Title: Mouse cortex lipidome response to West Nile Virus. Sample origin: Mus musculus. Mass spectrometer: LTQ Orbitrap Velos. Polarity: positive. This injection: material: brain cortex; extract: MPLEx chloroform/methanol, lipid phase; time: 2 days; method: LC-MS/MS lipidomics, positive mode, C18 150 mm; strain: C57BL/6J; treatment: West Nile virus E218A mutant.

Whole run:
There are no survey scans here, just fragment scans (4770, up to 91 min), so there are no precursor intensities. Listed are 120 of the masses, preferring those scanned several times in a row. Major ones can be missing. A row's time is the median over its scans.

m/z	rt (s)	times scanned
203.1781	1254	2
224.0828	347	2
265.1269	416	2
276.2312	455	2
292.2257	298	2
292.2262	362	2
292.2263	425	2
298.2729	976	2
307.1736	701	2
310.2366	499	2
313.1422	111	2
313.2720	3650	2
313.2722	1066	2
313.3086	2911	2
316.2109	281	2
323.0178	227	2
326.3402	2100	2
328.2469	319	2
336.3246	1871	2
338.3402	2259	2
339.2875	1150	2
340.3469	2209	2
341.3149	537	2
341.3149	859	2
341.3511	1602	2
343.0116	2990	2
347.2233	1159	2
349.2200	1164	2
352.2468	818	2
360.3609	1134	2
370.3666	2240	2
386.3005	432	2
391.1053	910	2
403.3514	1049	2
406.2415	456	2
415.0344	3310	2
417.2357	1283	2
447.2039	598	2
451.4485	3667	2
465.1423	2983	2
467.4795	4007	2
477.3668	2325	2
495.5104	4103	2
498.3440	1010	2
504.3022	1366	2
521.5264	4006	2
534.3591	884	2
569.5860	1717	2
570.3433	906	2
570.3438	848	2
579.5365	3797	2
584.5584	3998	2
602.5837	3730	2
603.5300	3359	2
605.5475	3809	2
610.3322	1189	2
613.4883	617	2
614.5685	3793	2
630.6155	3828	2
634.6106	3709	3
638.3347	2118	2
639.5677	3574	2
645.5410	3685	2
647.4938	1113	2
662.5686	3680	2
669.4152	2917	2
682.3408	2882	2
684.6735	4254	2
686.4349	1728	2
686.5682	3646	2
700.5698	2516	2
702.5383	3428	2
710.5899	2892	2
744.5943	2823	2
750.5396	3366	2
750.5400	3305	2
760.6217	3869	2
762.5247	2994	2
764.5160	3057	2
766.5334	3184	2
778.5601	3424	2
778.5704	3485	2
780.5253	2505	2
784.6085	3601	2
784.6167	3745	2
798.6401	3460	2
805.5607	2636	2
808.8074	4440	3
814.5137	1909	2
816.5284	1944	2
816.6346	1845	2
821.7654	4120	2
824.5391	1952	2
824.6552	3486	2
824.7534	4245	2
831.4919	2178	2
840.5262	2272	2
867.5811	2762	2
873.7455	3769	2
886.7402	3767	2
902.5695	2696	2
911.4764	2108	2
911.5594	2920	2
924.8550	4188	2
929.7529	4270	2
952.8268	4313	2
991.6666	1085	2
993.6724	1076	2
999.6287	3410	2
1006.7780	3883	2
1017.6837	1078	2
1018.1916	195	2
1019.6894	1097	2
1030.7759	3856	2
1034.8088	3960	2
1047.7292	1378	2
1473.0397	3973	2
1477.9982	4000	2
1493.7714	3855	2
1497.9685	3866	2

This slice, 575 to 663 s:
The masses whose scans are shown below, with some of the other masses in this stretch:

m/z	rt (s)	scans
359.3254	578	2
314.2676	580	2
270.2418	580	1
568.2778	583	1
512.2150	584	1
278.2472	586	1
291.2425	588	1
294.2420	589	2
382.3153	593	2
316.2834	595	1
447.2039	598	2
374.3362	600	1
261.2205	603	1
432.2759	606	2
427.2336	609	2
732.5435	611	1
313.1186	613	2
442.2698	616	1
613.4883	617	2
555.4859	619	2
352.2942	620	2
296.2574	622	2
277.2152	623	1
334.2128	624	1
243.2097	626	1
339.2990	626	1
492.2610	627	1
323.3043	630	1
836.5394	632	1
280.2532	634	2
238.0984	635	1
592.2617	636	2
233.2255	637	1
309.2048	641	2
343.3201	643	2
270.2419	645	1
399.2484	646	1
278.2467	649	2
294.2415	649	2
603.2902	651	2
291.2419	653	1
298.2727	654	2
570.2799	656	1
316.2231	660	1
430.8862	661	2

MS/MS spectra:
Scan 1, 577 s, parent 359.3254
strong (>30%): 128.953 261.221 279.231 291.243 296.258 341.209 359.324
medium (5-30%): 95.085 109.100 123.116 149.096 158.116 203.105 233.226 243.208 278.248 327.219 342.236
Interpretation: Best ion formula, uncertain: C20H43N2O3+. A better scan would help confirm this.

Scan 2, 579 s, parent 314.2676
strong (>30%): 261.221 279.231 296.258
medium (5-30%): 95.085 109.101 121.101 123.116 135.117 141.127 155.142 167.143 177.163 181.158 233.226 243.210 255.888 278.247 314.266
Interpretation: Ion formula C18H36NO3+; adduct and structure open.
Peaks:
314.266 C18H36NO3+ precursor
296.258 C18H34NO2+ loss of H2O
279.231 C18H31O2+ loss of H2O + NH3
278.247 C18H32NO+ loss of 2 H2O
261.221 C18H29O+ loss of 2 H2O + NH3
243.210 C18H27+
233.226 C17H29+
181.158 C12H21O+
167.143 C11H19O+
155.142 C10H19O+
141.127 C9H17O+
135.117 C10H15+
123.116 C9H15+
121.101 C9H13+
109.101 C8H13+
95.085 C7H11+

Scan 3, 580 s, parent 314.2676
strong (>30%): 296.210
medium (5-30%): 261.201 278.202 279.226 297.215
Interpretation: Best ion formula, uncertain: C18H36NO3+. Some main peaks are unassigned, so the spectrum may be mixed.

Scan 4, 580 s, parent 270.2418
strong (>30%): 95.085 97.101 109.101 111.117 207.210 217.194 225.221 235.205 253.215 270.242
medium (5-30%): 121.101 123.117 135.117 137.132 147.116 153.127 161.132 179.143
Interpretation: Ion formula C16H32NO2+; adduct and structure open.
Peaks:
270.242 C16H32NO2+ precursor
253.215 C16H29O2+ loss of NH3
235.205 C16H27O+ loss of H2O + NH3
225.221 C15H29O+ loss of CH3NO
217.194 C16H25+ loss of 2 H2O + NH3
207.210 C15H27+ loss of CH5NO2
153.127 C10H17O+
147.116 C11H15+
137.132 C10H17+
135.117 C10H15+
123.117 C9H15+
121.101 C9H13+
111.117 C8H15+
109.101 C8H13+
97.101 C7H13+
95.085 C7H11+

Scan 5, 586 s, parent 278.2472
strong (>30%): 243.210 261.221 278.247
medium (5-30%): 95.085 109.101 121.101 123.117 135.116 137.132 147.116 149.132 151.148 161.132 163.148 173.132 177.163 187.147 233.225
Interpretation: Ion formula C18H32NO+; adduct and structure open.
Peaks:
278.247 C18H32NO+ precursor
261.221 C18H29O+ loss of NH3
243.210 C18H27+ loss of H2O + NH3
233.225 C17H29+ loss of CH3NO
177.163 C13H21+
163.148 C12H19+
161.132 C12H17+
151.148 C11H19+
149.132 C11H17+
147.116 C11H15+
137.132 C10H17+
135.116 C10H15+
123.117 C9H15+
121.101 C9H13+
109.101 C8H13+
95.085 C7H11+

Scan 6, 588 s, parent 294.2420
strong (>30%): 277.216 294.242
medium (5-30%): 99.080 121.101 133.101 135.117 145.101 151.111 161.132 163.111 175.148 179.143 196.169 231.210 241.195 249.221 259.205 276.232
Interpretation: Ion formula C18H32NO2+; adduct and structure open.
Peaks:
294.242 C18H32NO2+ precursor
277.216 C18H29O2+ loss of NH3
276.232 C18H30NO+ loss of H2O
259.205 C18H27O+ loss of H2O + NH3
249.221 C17H29O+ loss of CH3NO
241.195 C18H25+ loss of 2 H2O + NH3
231.210 C17H27+ loss of CH5NO2
196.169 C12H22NO+ loss of C6H10O
179.143 C12H19O+
175.148 C13H19+
163.111 C11H15O+
161.132 C12H17+
151.111 C10H15O+
145.101 C11H13+
135.117 C10H15+
133.101 C10H13+
121.101 C9H13+
99.080 C6H11O+

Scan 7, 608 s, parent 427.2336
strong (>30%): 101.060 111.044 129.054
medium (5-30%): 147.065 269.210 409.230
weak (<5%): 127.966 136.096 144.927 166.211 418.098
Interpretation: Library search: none. Formula: undetermined. Low-mass fragments fit 129.054 C6H9O3+, 111.044 C6H7O2+, 101.060 C5H9O2+.

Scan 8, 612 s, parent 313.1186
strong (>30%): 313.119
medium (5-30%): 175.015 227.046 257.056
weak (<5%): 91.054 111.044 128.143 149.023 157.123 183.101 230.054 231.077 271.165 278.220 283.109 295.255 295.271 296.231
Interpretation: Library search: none. Candidate ion formulas, none certain: C15H22O5P+, score 0.30. Mass differences fit C4H8 to 257.056. Low-mass fragments fit 91.054 C7H7+.

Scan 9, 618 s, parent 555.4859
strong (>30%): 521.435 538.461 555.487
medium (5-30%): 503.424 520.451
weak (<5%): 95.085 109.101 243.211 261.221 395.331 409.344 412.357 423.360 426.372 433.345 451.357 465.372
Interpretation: Best ion formula, uncertain: C36H63N2O2+. A better scan would help confirm this.

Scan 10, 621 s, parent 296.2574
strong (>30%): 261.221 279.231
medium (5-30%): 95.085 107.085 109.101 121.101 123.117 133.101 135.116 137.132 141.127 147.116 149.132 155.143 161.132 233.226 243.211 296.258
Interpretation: Ion formula C18H34NO2+; adduct and structure open. Class: Fatty Acyls.
Peaks:
296.258 C18H34NO2+ precursor
279.231 C18H31O2+ loss of NH3
261.221 C18H29O+ loss of H2O + NH3
243.211 C18H27+ loss of 2 H2O + NH3
233.226 C17H29+ loss of CH5NO2
161.132 C12H17+
155.143 C10H19O+
149.132 C11H17+
147.116 C11H15+
141.127 C9H17O+
137.132 C10H17+
135.116 C10H15+
133.101 C10H13+
123.117 C9H15+
121.101 C9H13+
109.101 C8H13+
107.085 C8H11+
95.085 C7H11+

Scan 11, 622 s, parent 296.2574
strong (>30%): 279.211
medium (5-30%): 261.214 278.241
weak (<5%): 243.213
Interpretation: Ion formula C18H34NO2+; adduct and structure open. A better scan would help confirm this. Some main peaks are unassigned, so the spectrum may be mixed.

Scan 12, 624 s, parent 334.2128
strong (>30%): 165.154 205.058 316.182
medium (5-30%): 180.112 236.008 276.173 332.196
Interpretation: Best ion formula, uncertain: C18H33KNO2+. Another ion of the same compound would help confirm this.

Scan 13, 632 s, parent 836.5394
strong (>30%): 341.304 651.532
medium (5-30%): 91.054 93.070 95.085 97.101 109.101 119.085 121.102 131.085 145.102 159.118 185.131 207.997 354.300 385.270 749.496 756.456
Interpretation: [M+H]+ of PS 40:6, C46H78NO10P (rule-based lipid annotation).
Peaks:
756.456 C43H67NO8P+
385.270 C18H42O6P+
354.300 C21H40NO3+
341.304 C21H41O3+
185.131 C14H17+
131.085 C10H11+
121.102 C9H13+
119.085 C9H11+
109.101 C8H13+
97.101 C7H13+
95.085 C7H11+
93.070 C7H9+
91.054 C7H7+

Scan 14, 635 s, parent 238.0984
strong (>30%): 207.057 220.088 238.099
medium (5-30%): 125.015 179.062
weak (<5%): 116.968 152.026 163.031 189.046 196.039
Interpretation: Putatively Ketamine (C13H16ClNO, [M+H]+): CNC1(c2ccccc2Cl)CCCCC1=O. Compound class: Benzenoids > Benzene and substituted derivatives.
Peaks:
238.099 C13H17ClNO+ precursor
220.088 C13H15ClN+ loss of H2O
207.057 C12H12ClO+ loss of CH5N
189.046 C12H10Cl+
179.062 C11H12Cl+ loss of C2H5NO
163.031 C10H8Cl+ loss of C3H9NO
152.026 C8H7ClN+ loss of C5H10O
125.015 C7H6Cl+ chlorobenzyl

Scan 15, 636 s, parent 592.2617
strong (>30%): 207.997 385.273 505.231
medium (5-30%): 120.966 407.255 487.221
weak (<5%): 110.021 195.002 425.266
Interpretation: Probably LPS 22:6, C28H44NO9P, as [M+Na]+.
Peaks:
487.221 C25H37NaO6P+
385.273 C25H37O3+
207.997 C3H8NNaO6P+
110.021 C3H5NNaO2+

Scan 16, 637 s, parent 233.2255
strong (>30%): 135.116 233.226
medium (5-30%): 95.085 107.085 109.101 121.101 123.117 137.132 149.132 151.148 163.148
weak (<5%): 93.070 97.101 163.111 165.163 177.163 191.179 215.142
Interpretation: Ion formula C17H29+; adduct and structure open.
Structure candidates for C17H30O [M+H-H2O]+, most likely first:
heptadeca-7,9,12-trien-6-ol, CCCCC=CCC=CC=CC(O)CCCCC 15%
C=CCCCCCC(O)C=CC=CCCCCC (in silico) 3%
something else 82%
Peaks:
233.226 C17H29+ precursor
191.179 C14H23+ loss of C3H6
177.163 C13H21+ loss of C4H8
165.163 C12H21+ loss of C5H8
163.148 C12H19+ loss of C5H10
151.148 C11H19+ loss of C6H10
149.132 C11H17+ loss of C6H12
137.132 C10H17+ loss of C7H12
135.116 C10H15+ loss of C7H14
123.117 C9H15+
121.101 C9H13+
109.101 C8H13+
107.085 C8H11+
97.101 C7H13+
95.085 C7H11+
93.070 C7H9+

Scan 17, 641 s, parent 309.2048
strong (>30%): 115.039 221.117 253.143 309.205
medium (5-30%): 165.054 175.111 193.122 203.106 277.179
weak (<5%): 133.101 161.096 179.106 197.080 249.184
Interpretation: Ion formula C18H29O4+; adduct and structure open.
Peaks:
309.205 C18H29O4+ precursor
277.179 C17H25O3+ loss of CH4O
253.143 C14H21O4+ loss of C4H8
221.117 C13H17O3+ loss of C5H12O
197.080 C10H13O4+
193.122 C12H17O2+
175.111 C12H15O+
165.054 C9H9O3+
133.101 C10H13+
115.039 C5H7O3+

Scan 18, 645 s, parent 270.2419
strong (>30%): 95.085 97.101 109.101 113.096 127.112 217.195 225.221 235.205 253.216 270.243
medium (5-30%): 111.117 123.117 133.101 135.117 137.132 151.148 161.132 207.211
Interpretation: Ion formula C16H32NO2+; adduct and structure open.
Peaks:
270.243 C16H32NO2+ precursor
253.216 C16H29O2+ loss of NH3
235.205 C16H27O+ loss of H2O + NH3
225.221 C15H29O+ loss of CH3NO
217.195 C16H25+ loss of 2 H2O + NH3
207.211 C15H27+ loss of CH5NO2
151.148 C11H19+
137.132 C10H17+
135.117 C10H15+
133.101 C10H13+
127.112 C8H15O+
123.117 C9H15+
113.096 C7H13O+
111.117 C8H15+
109.101 C8H13+
97.101 C7H13+
95.085 C7H11+

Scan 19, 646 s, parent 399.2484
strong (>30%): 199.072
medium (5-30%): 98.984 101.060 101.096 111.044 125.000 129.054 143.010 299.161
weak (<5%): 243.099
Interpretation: [M+H]+ of C18H39O7P. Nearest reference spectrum Tri(butoxyethyl)phosphate, O(CCOCCCC)P(=O)(OCCOCCCC)OCCOCCCC; the fit is partial, so an isomer is as likely.
Peaks:
299.161 C12H28O6P+
243.099 C8H20O6P+
199.072 C6H16O5P+
143.010 C2H8O5P+
125.000 C2H6O4P+
101.096 C6H13O+
98.984 H4O4P+

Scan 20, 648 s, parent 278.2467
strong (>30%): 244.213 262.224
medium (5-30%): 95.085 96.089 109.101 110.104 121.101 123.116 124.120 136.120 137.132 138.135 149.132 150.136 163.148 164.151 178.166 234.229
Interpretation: Ion formula C18H32NO+; adduct and structure open. A better scan would help confirm this. Some main peaks are unassigned, so the spectrum may be mixed.

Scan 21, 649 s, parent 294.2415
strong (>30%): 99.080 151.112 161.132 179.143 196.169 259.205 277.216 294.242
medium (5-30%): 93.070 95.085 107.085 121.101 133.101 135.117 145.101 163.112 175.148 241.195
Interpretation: Ion formula C18H32NO2+; adduct and structure open.
Peaks:
294.242 C18H32NO2+ precursor
277.216 C18H29O2+ loss of NH3
259.205 C18H27O+ loss of H2O + NH3
241.195 C18H25+ loss of 2 H2O + NH3
196.169 C12H22NO+ loss of C6H10O
179.143 C12H19O+
175.148 C13H19+
163.112 C11H15O+
161.132 C12H17+
151.112 C10H15O+
145.101 C11H13+
135.117 C10H15+
133.101 C10H13+
121.101 C9H13+
107.085 C8H11+
99.080 C6H11O+
95.085 C7H11+
93.070 C7H9+

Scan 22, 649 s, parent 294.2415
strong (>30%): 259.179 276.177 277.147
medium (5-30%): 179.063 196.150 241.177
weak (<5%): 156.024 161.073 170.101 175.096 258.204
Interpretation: Ion formula C18H32NO2+; adduct and structure open. A better scan would help confirm this. Some main peaks are unassigned, so the spectrum may be mixed.

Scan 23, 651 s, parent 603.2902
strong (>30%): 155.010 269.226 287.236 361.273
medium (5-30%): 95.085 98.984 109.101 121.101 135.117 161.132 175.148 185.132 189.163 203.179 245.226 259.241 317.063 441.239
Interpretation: Best ion formula, uncertain: C29H48O11P+.
Peaks:
441.239 C23H38O6P+
361.273 C23H37O3+
317.063 C9H18O10P+
287.236 C20H31O+
269.226 C20H29+
259.241 C19H31+
245.226 C18H29+
203.179 C15H23+
189.163 C14H21+
185.132 C14H17+
175.148 C13H19+
161.132 C12H17+
155.010 C3H8O5P+
135.117 C10H15+
121.101 C9H13+
109.101 C8H13+
98.984 H4O4P+
95.085 C7H11+

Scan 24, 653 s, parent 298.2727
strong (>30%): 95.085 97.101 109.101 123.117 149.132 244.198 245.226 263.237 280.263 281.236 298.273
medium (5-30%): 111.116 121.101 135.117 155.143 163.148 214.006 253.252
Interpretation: Ion formula C18H36NO2+; adduct and structure open.
Peaks:
298.273 C18H36NO2+ precursor
280.263 C18H34NO+ loss of H2O
263.237 C18H31O+ loss of H2O + NH3
253.252 C17H33O+ loss of CH3NO
245.226 C18H29+ loss of 2 H2O + NH3
163.148 C12H19+
155.143 C10H19O+
149.132 C11H17+
135.117 C10H15+
123.117 C9H15+
121.101 C9H13+
111.116 C8H15+
109.101 C8H13+
97.101 C7H13+
95.085 C7H11+

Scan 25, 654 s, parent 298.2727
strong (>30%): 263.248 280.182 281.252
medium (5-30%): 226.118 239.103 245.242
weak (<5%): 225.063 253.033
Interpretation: Ion formula C18H36NO2+; adduct and structure open. Some main peaks are unassigned, so the spectrum may be mixed.

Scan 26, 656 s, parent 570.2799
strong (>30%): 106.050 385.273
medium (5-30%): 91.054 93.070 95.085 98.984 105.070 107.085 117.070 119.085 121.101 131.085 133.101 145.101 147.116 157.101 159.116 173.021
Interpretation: C28H44NO9P, seen as [M+H]+: LPS 22:6. Compound class: lysophosphatidylserine.
Peaks:
385.273 C25H37O3+
173.021 C3H10O6P+
159.116 C12H15+
157.101 C12H13+
147.116 C11H15+
145.101 C11H13+
133.101 C10H13+
131.085 C10H11+
121.101 C9H13+
119.085 C9H11+
117.070 C9H9+
107.085 C8H11+
106.050 C3H8NO3+
105.070 C8H9+
98.984 H4O4P+
95.085 C7H11+
93.070 C7H9+
91.054 C7H7+

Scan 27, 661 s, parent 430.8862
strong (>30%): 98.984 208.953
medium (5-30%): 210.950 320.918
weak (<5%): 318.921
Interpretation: Likely inorganic or metal-containing ion.

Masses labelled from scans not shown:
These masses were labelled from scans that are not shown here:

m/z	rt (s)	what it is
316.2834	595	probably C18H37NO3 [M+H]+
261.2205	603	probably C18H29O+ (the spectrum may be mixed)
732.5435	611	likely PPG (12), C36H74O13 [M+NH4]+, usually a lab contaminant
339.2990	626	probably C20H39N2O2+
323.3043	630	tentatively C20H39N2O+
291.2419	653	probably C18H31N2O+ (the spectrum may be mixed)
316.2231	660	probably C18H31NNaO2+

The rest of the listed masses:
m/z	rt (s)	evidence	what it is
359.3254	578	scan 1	tentatively C20H43N2O3+
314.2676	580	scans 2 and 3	C18H36NO3+
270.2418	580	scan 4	C16H32NO2+
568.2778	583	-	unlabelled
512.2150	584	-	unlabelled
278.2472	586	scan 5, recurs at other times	C18H32NO+ (perhaps background, or a peak's tail)
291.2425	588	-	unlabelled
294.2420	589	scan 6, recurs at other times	C18H32NO2+ (perhaps background, or a peak's tail)
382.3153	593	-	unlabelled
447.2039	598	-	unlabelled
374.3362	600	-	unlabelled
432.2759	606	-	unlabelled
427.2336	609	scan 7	unlabelled
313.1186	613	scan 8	unlabelled
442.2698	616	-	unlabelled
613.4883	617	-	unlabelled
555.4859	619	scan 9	tentatively C36H63N2O2+
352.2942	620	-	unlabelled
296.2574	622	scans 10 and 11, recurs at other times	C18H34NO2+ (perhaps background, or a peak's tail)
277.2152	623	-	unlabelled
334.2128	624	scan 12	tentatively C18H33KNO2+
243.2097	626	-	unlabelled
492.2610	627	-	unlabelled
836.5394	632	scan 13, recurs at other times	PS 40:6, C46H78NO10P [M+H]+ (perhaps background, or a peak's tail)
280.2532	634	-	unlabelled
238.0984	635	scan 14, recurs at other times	putatively Ketamine, C13H16ClNO [M+H]+ (perhaps background, or a peak's tail)
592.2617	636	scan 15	likely LPS 22:6, C28H44NO9P [M+Na]+
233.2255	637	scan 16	C17H29+
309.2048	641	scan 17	C18H29O4+
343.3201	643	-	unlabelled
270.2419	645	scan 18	C16H32NO2+
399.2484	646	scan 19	tentatively Tri(butoxyethyl)phosphate or an isomer, C18H39O7P [M+H]+, usually a lab contaminant
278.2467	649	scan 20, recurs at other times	probably C18H32NO+ (the spectrum may be mixed) (perhaps background, or a peak's tail)
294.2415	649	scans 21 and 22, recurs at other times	C18H32NO2+ (perhaps background, or a peak's tail)
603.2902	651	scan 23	tentatively C29H48O11P+
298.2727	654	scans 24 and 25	C18H36NO2+
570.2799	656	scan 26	putatively LPS 22:6, C28H44NO9P [M+H]+
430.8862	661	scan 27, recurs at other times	probably an inorganic or metal-containing ion (perhaps background, or a peak's tail)